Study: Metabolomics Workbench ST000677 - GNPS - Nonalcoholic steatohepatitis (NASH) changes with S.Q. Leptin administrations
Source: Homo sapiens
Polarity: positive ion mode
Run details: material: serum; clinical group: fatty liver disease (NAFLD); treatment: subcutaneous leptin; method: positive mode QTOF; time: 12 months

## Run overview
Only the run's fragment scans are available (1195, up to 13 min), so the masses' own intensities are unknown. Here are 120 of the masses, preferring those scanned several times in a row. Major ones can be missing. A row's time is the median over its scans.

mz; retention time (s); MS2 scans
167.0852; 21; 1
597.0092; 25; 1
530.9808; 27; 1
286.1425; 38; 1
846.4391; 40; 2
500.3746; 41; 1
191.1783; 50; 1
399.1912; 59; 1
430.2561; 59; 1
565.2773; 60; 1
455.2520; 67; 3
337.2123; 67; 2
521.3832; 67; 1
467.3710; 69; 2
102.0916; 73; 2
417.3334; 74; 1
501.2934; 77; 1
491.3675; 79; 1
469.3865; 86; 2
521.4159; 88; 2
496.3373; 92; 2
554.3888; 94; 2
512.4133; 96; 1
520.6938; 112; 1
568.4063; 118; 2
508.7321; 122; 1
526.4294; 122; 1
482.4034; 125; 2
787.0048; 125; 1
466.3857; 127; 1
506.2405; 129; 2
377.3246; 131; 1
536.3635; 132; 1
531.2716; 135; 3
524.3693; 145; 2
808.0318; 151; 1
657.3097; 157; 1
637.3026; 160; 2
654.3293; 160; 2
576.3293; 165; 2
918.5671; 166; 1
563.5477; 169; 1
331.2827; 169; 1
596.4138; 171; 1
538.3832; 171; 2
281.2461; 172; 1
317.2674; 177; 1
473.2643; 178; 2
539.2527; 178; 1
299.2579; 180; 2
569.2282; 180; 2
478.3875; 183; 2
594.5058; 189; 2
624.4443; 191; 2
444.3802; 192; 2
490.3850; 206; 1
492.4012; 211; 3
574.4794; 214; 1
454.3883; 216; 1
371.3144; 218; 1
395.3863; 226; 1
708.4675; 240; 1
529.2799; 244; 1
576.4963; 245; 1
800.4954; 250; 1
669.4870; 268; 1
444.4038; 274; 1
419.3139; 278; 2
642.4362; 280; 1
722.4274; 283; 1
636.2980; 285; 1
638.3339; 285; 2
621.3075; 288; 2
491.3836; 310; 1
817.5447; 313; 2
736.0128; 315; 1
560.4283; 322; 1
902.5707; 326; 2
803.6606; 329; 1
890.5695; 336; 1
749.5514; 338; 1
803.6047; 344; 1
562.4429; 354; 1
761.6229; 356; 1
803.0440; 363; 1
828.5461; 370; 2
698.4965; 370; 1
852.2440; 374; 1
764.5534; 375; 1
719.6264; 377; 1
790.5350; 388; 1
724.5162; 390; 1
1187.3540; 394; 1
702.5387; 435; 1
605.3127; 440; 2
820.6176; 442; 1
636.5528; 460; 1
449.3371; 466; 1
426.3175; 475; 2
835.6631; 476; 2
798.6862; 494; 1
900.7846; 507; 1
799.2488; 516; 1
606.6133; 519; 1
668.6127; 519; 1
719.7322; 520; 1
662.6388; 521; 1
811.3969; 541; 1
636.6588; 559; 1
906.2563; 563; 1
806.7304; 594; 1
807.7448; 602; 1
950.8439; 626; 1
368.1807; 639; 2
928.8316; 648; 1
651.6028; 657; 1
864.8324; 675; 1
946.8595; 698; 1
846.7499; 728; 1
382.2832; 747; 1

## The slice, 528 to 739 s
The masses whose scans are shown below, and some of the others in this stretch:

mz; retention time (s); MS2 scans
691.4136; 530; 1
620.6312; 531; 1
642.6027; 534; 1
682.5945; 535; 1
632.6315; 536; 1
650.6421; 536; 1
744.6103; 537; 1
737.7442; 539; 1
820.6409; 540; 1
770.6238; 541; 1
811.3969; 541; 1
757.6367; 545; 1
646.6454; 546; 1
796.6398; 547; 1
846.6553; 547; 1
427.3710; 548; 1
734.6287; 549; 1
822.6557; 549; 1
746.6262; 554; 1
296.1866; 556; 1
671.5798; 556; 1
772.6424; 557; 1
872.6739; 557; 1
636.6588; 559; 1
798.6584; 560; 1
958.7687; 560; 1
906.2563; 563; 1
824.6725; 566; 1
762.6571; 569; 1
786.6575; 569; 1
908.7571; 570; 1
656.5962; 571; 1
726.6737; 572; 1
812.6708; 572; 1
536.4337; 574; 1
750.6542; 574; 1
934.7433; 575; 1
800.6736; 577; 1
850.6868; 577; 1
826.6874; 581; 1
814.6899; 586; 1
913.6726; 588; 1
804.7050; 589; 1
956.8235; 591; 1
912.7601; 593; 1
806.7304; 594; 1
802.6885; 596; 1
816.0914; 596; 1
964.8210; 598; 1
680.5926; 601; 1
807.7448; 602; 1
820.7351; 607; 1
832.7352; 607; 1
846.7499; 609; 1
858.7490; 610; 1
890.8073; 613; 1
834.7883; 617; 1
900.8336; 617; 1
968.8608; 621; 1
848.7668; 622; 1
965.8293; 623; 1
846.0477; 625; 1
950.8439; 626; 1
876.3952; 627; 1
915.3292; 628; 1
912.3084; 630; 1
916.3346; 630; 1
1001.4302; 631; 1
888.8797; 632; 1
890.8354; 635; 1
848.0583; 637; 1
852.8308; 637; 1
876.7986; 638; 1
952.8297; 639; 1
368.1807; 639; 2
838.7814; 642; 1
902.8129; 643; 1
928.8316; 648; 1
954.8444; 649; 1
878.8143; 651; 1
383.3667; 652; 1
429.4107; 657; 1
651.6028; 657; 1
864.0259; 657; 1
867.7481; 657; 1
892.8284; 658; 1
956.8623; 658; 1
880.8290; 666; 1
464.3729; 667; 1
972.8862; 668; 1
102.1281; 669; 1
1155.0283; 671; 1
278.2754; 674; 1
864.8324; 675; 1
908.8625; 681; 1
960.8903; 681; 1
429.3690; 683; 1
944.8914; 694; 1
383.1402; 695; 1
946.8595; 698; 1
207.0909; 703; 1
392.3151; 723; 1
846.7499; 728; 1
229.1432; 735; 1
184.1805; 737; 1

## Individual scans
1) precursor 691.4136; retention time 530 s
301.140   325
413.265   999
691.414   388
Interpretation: Tentative composition C40H60NaO8+. A better scan would help confirm this.
Assigned peaks:
301.140 = C16H22NaO4+
413.265 = C24H38NaO4+
691.414 = C40H60NaO8+ (precursor)

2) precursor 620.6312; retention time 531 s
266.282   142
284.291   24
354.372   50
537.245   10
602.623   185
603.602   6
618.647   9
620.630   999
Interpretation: Composition C41H82NO2+; not identified further. Class: Sphingolipids.
Assigned peaks:
266.282 = C18H36N+
354.372 = C23H48NO+
602.623 = C41H80NO+ (H2O lost)
620.630 = C41H82NO2+ (precursor)

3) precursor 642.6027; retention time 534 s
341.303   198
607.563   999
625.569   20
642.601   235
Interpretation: Tentative composition C39H80NO5+.
Assigned peaks:
341.303 = C21H41O3+
607.563 = C39H75O4+ (H2O + NH3 lost)
642.601 = C39H80NO5+ (precursor)

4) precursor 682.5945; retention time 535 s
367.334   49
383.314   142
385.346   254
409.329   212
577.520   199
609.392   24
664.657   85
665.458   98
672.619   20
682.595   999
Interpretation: Composition C41H80NO6+; not identified further. Class: Glycerolipids. A better scan would help confirm this.
Assigned peaks:
367.334 = C27H43+
383.314 = C23H43O4+
409.329 = C25H45O4+
577.520 = C37H69O4+
682.595 = C41H80NO6+ (precursor)

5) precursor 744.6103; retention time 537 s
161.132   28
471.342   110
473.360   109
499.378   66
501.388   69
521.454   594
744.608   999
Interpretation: Tentative composition C46H82NO6+.
Assigned peaks:
161.132 = C12H17+
473.360 = C30H49O4+
499.378 = C32H51O4+
521.454 = C33H61O4+
744.608 = C46H82NO6+ (precursor)

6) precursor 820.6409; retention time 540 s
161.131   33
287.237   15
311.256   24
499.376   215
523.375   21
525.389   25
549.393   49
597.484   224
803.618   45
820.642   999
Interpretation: Tentative composition C52H86NO6+.
Assigned peaks:
161.131 = C12H17+
287.237 = C20H31O+
311.256 = C19H35O3+
499.376 = C32H51O4+
523.375 = C34H51O4+
549.393 = C36H53O4+
597.484 = C39H65O4+
803.618 = C52H83O6+ (NH3 lost)
820.642 = C52H86NO6+ (precursor)

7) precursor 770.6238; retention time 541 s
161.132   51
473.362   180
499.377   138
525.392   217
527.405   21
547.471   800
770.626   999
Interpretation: Tentative composition C48H84NO6+.
Assigned peaks:
161.132 = C12H17+
473.362 = C30H49O4+
499.377 = C32H51O4+
525.392 = C34H53O4+
547.471 = C35H63O4+
770.626 = C48H84NO6+ (precursor)

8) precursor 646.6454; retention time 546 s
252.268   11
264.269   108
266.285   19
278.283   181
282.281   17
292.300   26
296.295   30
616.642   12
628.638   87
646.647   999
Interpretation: Composition C43H84NO2+; not identified further. Class: Sphingolipids.
Assigned peaks:
252.268 = C17H34N+
264.269 = C18H34N+
266.285 = C18H36N+
278.283 = C19H36N+
282.281 = C18H36NO+
292.300 = C20H38N+
296.295 = C19H38NO+
616.642 = C42H82NO+ (CH2O lost)
628.638 = C43H82NO+ (H2O lost)
646.647 = C43H84NO2+ (precursor)

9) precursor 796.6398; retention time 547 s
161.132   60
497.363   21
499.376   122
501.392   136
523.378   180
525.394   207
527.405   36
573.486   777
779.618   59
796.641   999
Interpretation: Tentative composition C50H86NO6+.
Assigned peaks:
161.132 = C12H17+
499.376 = C32H51O4+
501.392 = C32H53O4+
523.378 = C34H51O4+
525.394 = C34H53O4+
527.405 = C34H55O4+
573.486 = C37H65O4+
779.618 = C50H83O6+ (NH3 lost)
796.641 = C50H86NO6+ (precursor)

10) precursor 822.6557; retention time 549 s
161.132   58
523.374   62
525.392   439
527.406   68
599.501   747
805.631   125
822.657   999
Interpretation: C52H88NO6+; most likely C52H84O6 as [M+NH4]+. No structure assigned. Class: Glycerolipids.
Assigned peaks:
161.132 = C12H17+
523.374 = C34H51O4+
525.392 = C34H53O4+
527.406 = C34H55O4+
599.501 = C39H67O4+
805.631 = C52H85O6+ (NH3 lost)
822.657 = C52H88NO6+ (precursor)

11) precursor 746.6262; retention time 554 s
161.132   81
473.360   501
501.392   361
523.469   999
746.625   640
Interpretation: C46H84NO6+; most likely C46H80O6 as [M+NH4]+. No structure assigned. Class: Glycerolipids.
Chance of each structure for C46H80O6 [M+NH4]+:
0.15 CCCCCCCCCCCCCCCC(=O)OCC(COC(=O)CCCCCCCCCCCCC)OC(=O)C(C)c1ccc(CC(C)C)cc1 (in silico)
0.04 CCCCCCCCCCCCCCCC(=O)OCC(COC(=O)C(C)c1ccc(CC(C)C)cc1)OC(=O)CCCCCCCCCCCCC (in silico)
0.81 none of these
Assigned peaks:
161.132 = C12H17+
473.360 = C30H49O4+
501.392 = C32H53O4+
523.469 = C33H63O4+
746.625 = C46H84NO6+ (precursor)

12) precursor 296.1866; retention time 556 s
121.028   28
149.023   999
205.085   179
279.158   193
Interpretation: Tentatively Dibutyl phthalate, CCCCOC(=O)c1ccccc1C(=O)OCCCC or a related isomer (C16H22O4, [M+NH4]+). A better scan would help confirm this.
Assigned peaks:
149.023 = C8H5O3+
279.158 = C16H23O4+ (NH3 lost)

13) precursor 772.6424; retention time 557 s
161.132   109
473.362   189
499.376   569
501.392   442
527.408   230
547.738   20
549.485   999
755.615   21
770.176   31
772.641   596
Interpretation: Tentative composition C48H86NO6+.
Assigned peaks:
161.132 = C12H17+
473.362 = C30H49O4+
499.376 = C32H51O4+
501.392 = C32H53O4+
527.408 = C34H55O4+
549.485 = C35H65O4+
772.641 = C48H86NO6+ (precursor)

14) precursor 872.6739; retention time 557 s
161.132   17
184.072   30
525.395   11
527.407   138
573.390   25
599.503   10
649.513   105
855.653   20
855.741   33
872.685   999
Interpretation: Precursor loses NH3 to 855.653. Small ions: 161.132 C12H17+.

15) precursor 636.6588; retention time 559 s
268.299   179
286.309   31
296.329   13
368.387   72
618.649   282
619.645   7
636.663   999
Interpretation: Composition C42H86NO2+; not identified further.

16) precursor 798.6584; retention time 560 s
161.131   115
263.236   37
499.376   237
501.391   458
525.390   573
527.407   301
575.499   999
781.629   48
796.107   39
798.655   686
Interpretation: Tentative composition C50H88NO6+.
Assigned peaks:
161.131 = C12H17+
499.376 = C32H51O4+
501.391 = C32H53O4+
525.390 = C34H53O4+
527.407 = C34H55O4+
575.499 = C37H67O4+
781.629 = C50H85O6+ (NH3 lost)
798.655 = C50H88NO6+ (precursor)

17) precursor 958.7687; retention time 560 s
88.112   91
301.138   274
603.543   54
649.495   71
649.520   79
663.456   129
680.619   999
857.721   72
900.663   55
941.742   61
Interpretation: Tentative composition C56H105NNaO9+. Another ion of the same compound would help confirm this.
Assigned peaks:
88.112 = C5H14N+
603.543 = C41H72NaO+
649.520 = C36H73O9+
941.742 = C56H102NaO9+ (NH3 lost)

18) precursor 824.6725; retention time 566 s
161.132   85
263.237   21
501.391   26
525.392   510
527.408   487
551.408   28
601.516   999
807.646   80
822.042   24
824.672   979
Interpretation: Tentative composition C52H90NO6+.
Assigned peaks:
161.132 = C12H17+
525.392 = C34H53O4+
527.408 = C34H55O4+
601.516 = C39H69O4+
807.646 = C52H87O6+ (NH3 lost)
824.672 = C52H90NO6+ (precursor)

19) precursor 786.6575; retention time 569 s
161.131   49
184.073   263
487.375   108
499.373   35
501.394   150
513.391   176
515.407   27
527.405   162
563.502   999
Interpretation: Tentative composition C49H88NO6+.
Assigned peaks:
161.131 = C12H17+
487.375 = C31H51O4+
501.394 = C32H53O4+
513.391 = C33H53O4+
527.405 = C34H55O4+
563.502 = C36H67O4+

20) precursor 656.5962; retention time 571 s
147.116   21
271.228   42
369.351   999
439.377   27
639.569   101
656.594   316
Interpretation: Tentative composition C43H78NO3+.
Assigned peaks:
271.228 = C16H31O3+
369.351 = C27H45+
639.569 = C43H75O3+ (NH3 lost)
656.594 = C43H78NO3+ (precursor)

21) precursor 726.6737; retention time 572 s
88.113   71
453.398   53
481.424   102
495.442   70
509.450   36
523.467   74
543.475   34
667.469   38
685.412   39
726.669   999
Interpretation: Small ions: 88.113 C5H14N+.

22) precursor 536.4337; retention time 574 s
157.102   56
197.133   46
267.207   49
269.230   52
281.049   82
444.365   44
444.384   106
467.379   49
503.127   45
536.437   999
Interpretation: No annotation.

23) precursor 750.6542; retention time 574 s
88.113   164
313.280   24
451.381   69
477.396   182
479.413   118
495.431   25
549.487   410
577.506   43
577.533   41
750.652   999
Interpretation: Composition C46H88NO6+; not identified further.
Assigned peaks:
477.396 = C30H53O4+
549.487 = C35H65O4+
577.506 = C36H67NO4+•
750.652 = C46H88NO6+ (precursor)

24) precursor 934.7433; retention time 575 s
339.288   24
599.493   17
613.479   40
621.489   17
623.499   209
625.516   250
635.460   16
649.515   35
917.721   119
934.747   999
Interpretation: C59H100NO7+; most likely C59H96O7 as [M+NH4]+. No structure assigned. Class: Glycerolipids.
Assigned peaks:
339.288 = C21H39O3+
613.479 = C39H65O5+
621.489 = C41H65O4+
623.499 = C41H67O4+
625.516 = C41H69O4+
649.515 = C43H69O4+
917.721 = C59H97O7+ (NH3 lost)
934.747 = C59H100NO7+ (precursor)

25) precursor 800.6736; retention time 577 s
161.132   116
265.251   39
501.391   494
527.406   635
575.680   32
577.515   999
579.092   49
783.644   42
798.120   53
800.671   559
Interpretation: Tentative composition C50H90NO6+.
Assigned peaks:
161.132 = C12H17+
501.391 = C32H53O4+
527.406 = C34H55O4+
577.515 = C37H69O4+
783.644 = C50H87O6+ (NH3 lost)
800.671 = C50H90NO6+ (precursor)

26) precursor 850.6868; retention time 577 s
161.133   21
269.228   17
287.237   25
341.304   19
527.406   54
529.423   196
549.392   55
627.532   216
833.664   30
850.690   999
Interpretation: Tentative composition C54H92NO6+.
Assigned peaks:
161.133 = C12H17+
269.228 = C20H29+
287.237 = C20H31O+
341.304 = C21H41O3+
527.406 = C34H55O4+
529.423 = C34H57O4+
549.392 = C36H53O4+
627.532 = C41H71O4+
833.664 = C54H89O6+ (NH3 lost)
850.690 = C54H92NO6+ (precursor)

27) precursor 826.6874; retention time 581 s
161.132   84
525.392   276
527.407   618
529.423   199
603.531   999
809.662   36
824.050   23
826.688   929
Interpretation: Tentative composition C52H92NO6+.
Assigned peaks:
161.132 = C12H17+
525.392 = C34H53O4+
527.407 = C34H55O4+
529.423 = C34H57O4+
603.531 = C39H71O4+
826.688 = C52H92NO6+ (precursor)

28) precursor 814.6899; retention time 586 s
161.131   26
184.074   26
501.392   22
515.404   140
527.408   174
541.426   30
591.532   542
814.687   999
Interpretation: Tentative composition C51H92NO6+.
Assigned peaks:
501.392 = C32H53O4+
527.408 = C34H55O4+
541.426 = C35H57O4+
591.532 = C38H71O4+
814.687 = C51H92NO6+ (precursor)

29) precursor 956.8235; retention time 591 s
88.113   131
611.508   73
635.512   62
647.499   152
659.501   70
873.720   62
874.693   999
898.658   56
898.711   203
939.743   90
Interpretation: C60H110NO7+; most likely C60H106O7 as [M+NH4]+. No structure assigned.

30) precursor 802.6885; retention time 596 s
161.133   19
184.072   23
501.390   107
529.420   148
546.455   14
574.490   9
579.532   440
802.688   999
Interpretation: Tentative composition C50H92NO6+.
Assigned peaks:
161.133 = C12H17+
501.390 = C32H53O4+
579.532 = C37H71O4+
802.688 = C50H92NO6+ (precursor)

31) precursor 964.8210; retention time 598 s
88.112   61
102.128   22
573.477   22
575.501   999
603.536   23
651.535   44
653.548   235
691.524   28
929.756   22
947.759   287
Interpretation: C62H110NO6+; most likely C62H106O6 as [M+NH4]+. No structure assigned.
Assigned peaks:
575.501 = C37H67O4+
651.535 = C43H71O4+
653.548 = C43H73O4+

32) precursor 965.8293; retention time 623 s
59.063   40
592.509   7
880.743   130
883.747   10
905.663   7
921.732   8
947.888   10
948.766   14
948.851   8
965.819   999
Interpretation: Tentative composition C61H109N2O6+. Another ion of the same compound would help confirm this.
Assigned peaks:
592.509 = C40H66NO2+
880.743 = C56H98NO6+ (C5H11N lost)
965.819 = C61H109N2O6+ (precursor)

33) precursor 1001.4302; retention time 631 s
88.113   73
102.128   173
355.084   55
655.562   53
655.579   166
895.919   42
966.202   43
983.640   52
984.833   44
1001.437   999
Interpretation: Small ions: 102.128 C6H16N+, 88.113 C5H14N+.

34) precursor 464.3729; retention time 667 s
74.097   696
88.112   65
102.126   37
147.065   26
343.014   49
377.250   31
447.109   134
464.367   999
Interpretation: Candidate ion formulas, none certain: C28H50NO4+ 0.50. The first would be C28H49NO4 as [M+H]+. Under C28H50NO4+: fragments: 88.112 C5H14N+, 74.097 C4H12N+.

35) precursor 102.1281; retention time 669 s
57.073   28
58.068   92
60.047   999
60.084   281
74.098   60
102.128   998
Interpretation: Tentative composition C6H16N+. Some main peaks are unassigned, so the spectrum may be mixed.

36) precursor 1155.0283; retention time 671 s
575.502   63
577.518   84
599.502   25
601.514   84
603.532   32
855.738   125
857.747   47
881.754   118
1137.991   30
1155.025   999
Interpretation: Composition C73H136NO8+; not identified further.

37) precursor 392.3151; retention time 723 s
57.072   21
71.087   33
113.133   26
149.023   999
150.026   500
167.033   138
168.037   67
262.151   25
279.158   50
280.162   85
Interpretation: Tentative composition C24H42NO3+. This spectrum alone may not be enough to confirm it.
Assigned peaks:
149.023 = C8H5O3+

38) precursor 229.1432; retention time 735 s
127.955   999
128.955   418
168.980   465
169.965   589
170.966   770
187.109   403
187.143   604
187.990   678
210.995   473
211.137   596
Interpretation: Tentative composition C12H21O4+. This spectrum alone may not be enough to confirm it.

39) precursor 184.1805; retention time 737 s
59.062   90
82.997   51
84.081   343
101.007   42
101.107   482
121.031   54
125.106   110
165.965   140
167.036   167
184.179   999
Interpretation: Tentative composition C10H22N3+. Another ion of the same compound would help confirm this.
Assigned peaks:
84.081 = C5H10N+
101.107 = C5H13N2+ (C5H9N lost)
125.106 = C7H13N2+ (C3H9N lost)
184.179 = C10H22N3+ (precursor)

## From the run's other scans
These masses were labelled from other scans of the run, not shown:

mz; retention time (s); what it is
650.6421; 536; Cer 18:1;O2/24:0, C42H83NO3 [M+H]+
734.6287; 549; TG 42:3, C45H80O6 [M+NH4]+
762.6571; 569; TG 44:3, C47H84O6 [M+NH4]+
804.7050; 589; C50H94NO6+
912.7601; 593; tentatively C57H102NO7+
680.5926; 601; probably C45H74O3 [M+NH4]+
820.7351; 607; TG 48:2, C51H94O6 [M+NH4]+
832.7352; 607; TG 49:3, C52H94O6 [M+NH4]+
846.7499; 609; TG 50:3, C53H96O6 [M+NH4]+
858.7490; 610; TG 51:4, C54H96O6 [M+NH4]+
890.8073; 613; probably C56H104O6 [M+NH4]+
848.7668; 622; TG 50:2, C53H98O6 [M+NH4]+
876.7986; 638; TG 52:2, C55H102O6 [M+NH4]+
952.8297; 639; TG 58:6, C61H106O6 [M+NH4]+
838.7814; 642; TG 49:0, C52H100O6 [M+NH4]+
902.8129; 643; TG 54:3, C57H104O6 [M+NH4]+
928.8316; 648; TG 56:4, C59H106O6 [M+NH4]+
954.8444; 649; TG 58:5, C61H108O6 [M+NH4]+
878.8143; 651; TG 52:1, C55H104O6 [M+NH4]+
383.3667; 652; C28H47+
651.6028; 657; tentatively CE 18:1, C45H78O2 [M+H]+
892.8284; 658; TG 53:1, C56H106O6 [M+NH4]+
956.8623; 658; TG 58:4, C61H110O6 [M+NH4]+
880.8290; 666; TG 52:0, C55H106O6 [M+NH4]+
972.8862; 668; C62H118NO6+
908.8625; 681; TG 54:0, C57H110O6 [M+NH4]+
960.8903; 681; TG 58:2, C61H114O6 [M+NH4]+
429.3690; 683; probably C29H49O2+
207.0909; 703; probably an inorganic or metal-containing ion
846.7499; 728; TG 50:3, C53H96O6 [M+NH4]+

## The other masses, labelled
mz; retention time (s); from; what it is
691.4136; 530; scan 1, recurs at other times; tentatively C40H60NaO8+ (perhaps background, or a peak's tail)
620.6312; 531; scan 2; C41H82NO2+
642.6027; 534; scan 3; tentatively C39H80NO5+
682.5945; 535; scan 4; probably C41H80NO6+
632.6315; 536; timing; probably [M+H-H2O]+ of the molecule that gives 650.6421 (Cer 18:1;O2/24:0)
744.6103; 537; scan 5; tentatively C46H82NO6+
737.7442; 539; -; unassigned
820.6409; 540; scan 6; tentatively C52H86NO6+
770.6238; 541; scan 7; tentatively C48H84NO6+
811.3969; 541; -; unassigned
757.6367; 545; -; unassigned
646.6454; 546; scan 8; C43H84NO2+
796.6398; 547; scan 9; tentatively C50H86NO6+
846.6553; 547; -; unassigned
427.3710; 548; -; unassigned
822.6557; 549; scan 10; probably C52H84O6 [M+NH4]+
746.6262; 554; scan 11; probably C46H80O6 [M+NH4]+
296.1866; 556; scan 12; tentatively Dibutyl phthalate or an isomer, C16H22O4 [M+NH4]+, usually a lab contaminant
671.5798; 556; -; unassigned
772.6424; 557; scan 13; tentatively C48H86NO6+
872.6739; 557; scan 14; unassigned
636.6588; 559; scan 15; probably C42H86NO2+
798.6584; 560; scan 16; tentatively C50H88NO6+
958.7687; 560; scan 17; tentatively C56H105NNaO9+
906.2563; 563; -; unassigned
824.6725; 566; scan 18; tentatively C52H90NO6+
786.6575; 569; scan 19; tentatively C49H88NO6+
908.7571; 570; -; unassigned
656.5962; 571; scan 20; tentatively C43H78NO3+
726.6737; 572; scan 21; unassigned
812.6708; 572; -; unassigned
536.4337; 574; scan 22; unassigned
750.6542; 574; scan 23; C46H88NO6+
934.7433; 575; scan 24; probably C59H96O7 [M+NH4]+
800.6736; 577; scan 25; tentatively C50H90NO6+
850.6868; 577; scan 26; tentatively C54H92NO6+
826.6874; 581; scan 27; tentatively C52H92NO6+
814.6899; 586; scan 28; tentatively C51H92NO6+
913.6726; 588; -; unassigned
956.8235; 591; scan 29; probably C60H106O7 [M+NH4]+
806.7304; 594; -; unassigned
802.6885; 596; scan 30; tentatively C50H92NO6+
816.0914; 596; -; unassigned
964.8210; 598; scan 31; probably C62H106O6 [M+NH4]+
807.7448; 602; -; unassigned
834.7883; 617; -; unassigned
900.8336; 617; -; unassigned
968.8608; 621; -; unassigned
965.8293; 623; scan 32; tentatively C61H109N2O6+
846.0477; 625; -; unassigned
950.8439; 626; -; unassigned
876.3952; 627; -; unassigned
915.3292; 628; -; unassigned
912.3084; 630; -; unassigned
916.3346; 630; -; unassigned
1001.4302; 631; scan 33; unassigned
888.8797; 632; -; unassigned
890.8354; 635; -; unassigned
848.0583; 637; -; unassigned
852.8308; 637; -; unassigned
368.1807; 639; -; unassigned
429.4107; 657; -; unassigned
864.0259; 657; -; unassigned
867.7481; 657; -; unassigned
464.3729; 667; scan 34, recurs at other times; unassigned (perhaps background, or a peak's tail)
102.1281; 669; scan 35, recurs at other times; tentatively C6H16N+ (the spectrum may be mixed) (perhaps background, or a peak's tail)
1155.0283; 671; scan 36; probably C73H136NO8+
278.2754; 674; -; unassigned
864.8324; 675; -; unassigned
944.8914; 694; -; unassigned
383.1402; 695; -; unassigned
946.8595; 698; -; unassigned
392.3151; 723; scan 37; tentatively C24H42NO3+
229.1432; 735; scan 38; tentatively C12H21O4+
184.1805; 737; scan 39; tentatively C10H22N3+

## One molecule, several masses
- At 536 s, 2 masses probably come from one molecule, Cer 18:1;O2/24:0 (C42H83NO3): 650.6421 [M+H]+ and 632.6315 [M+H-H2O]+.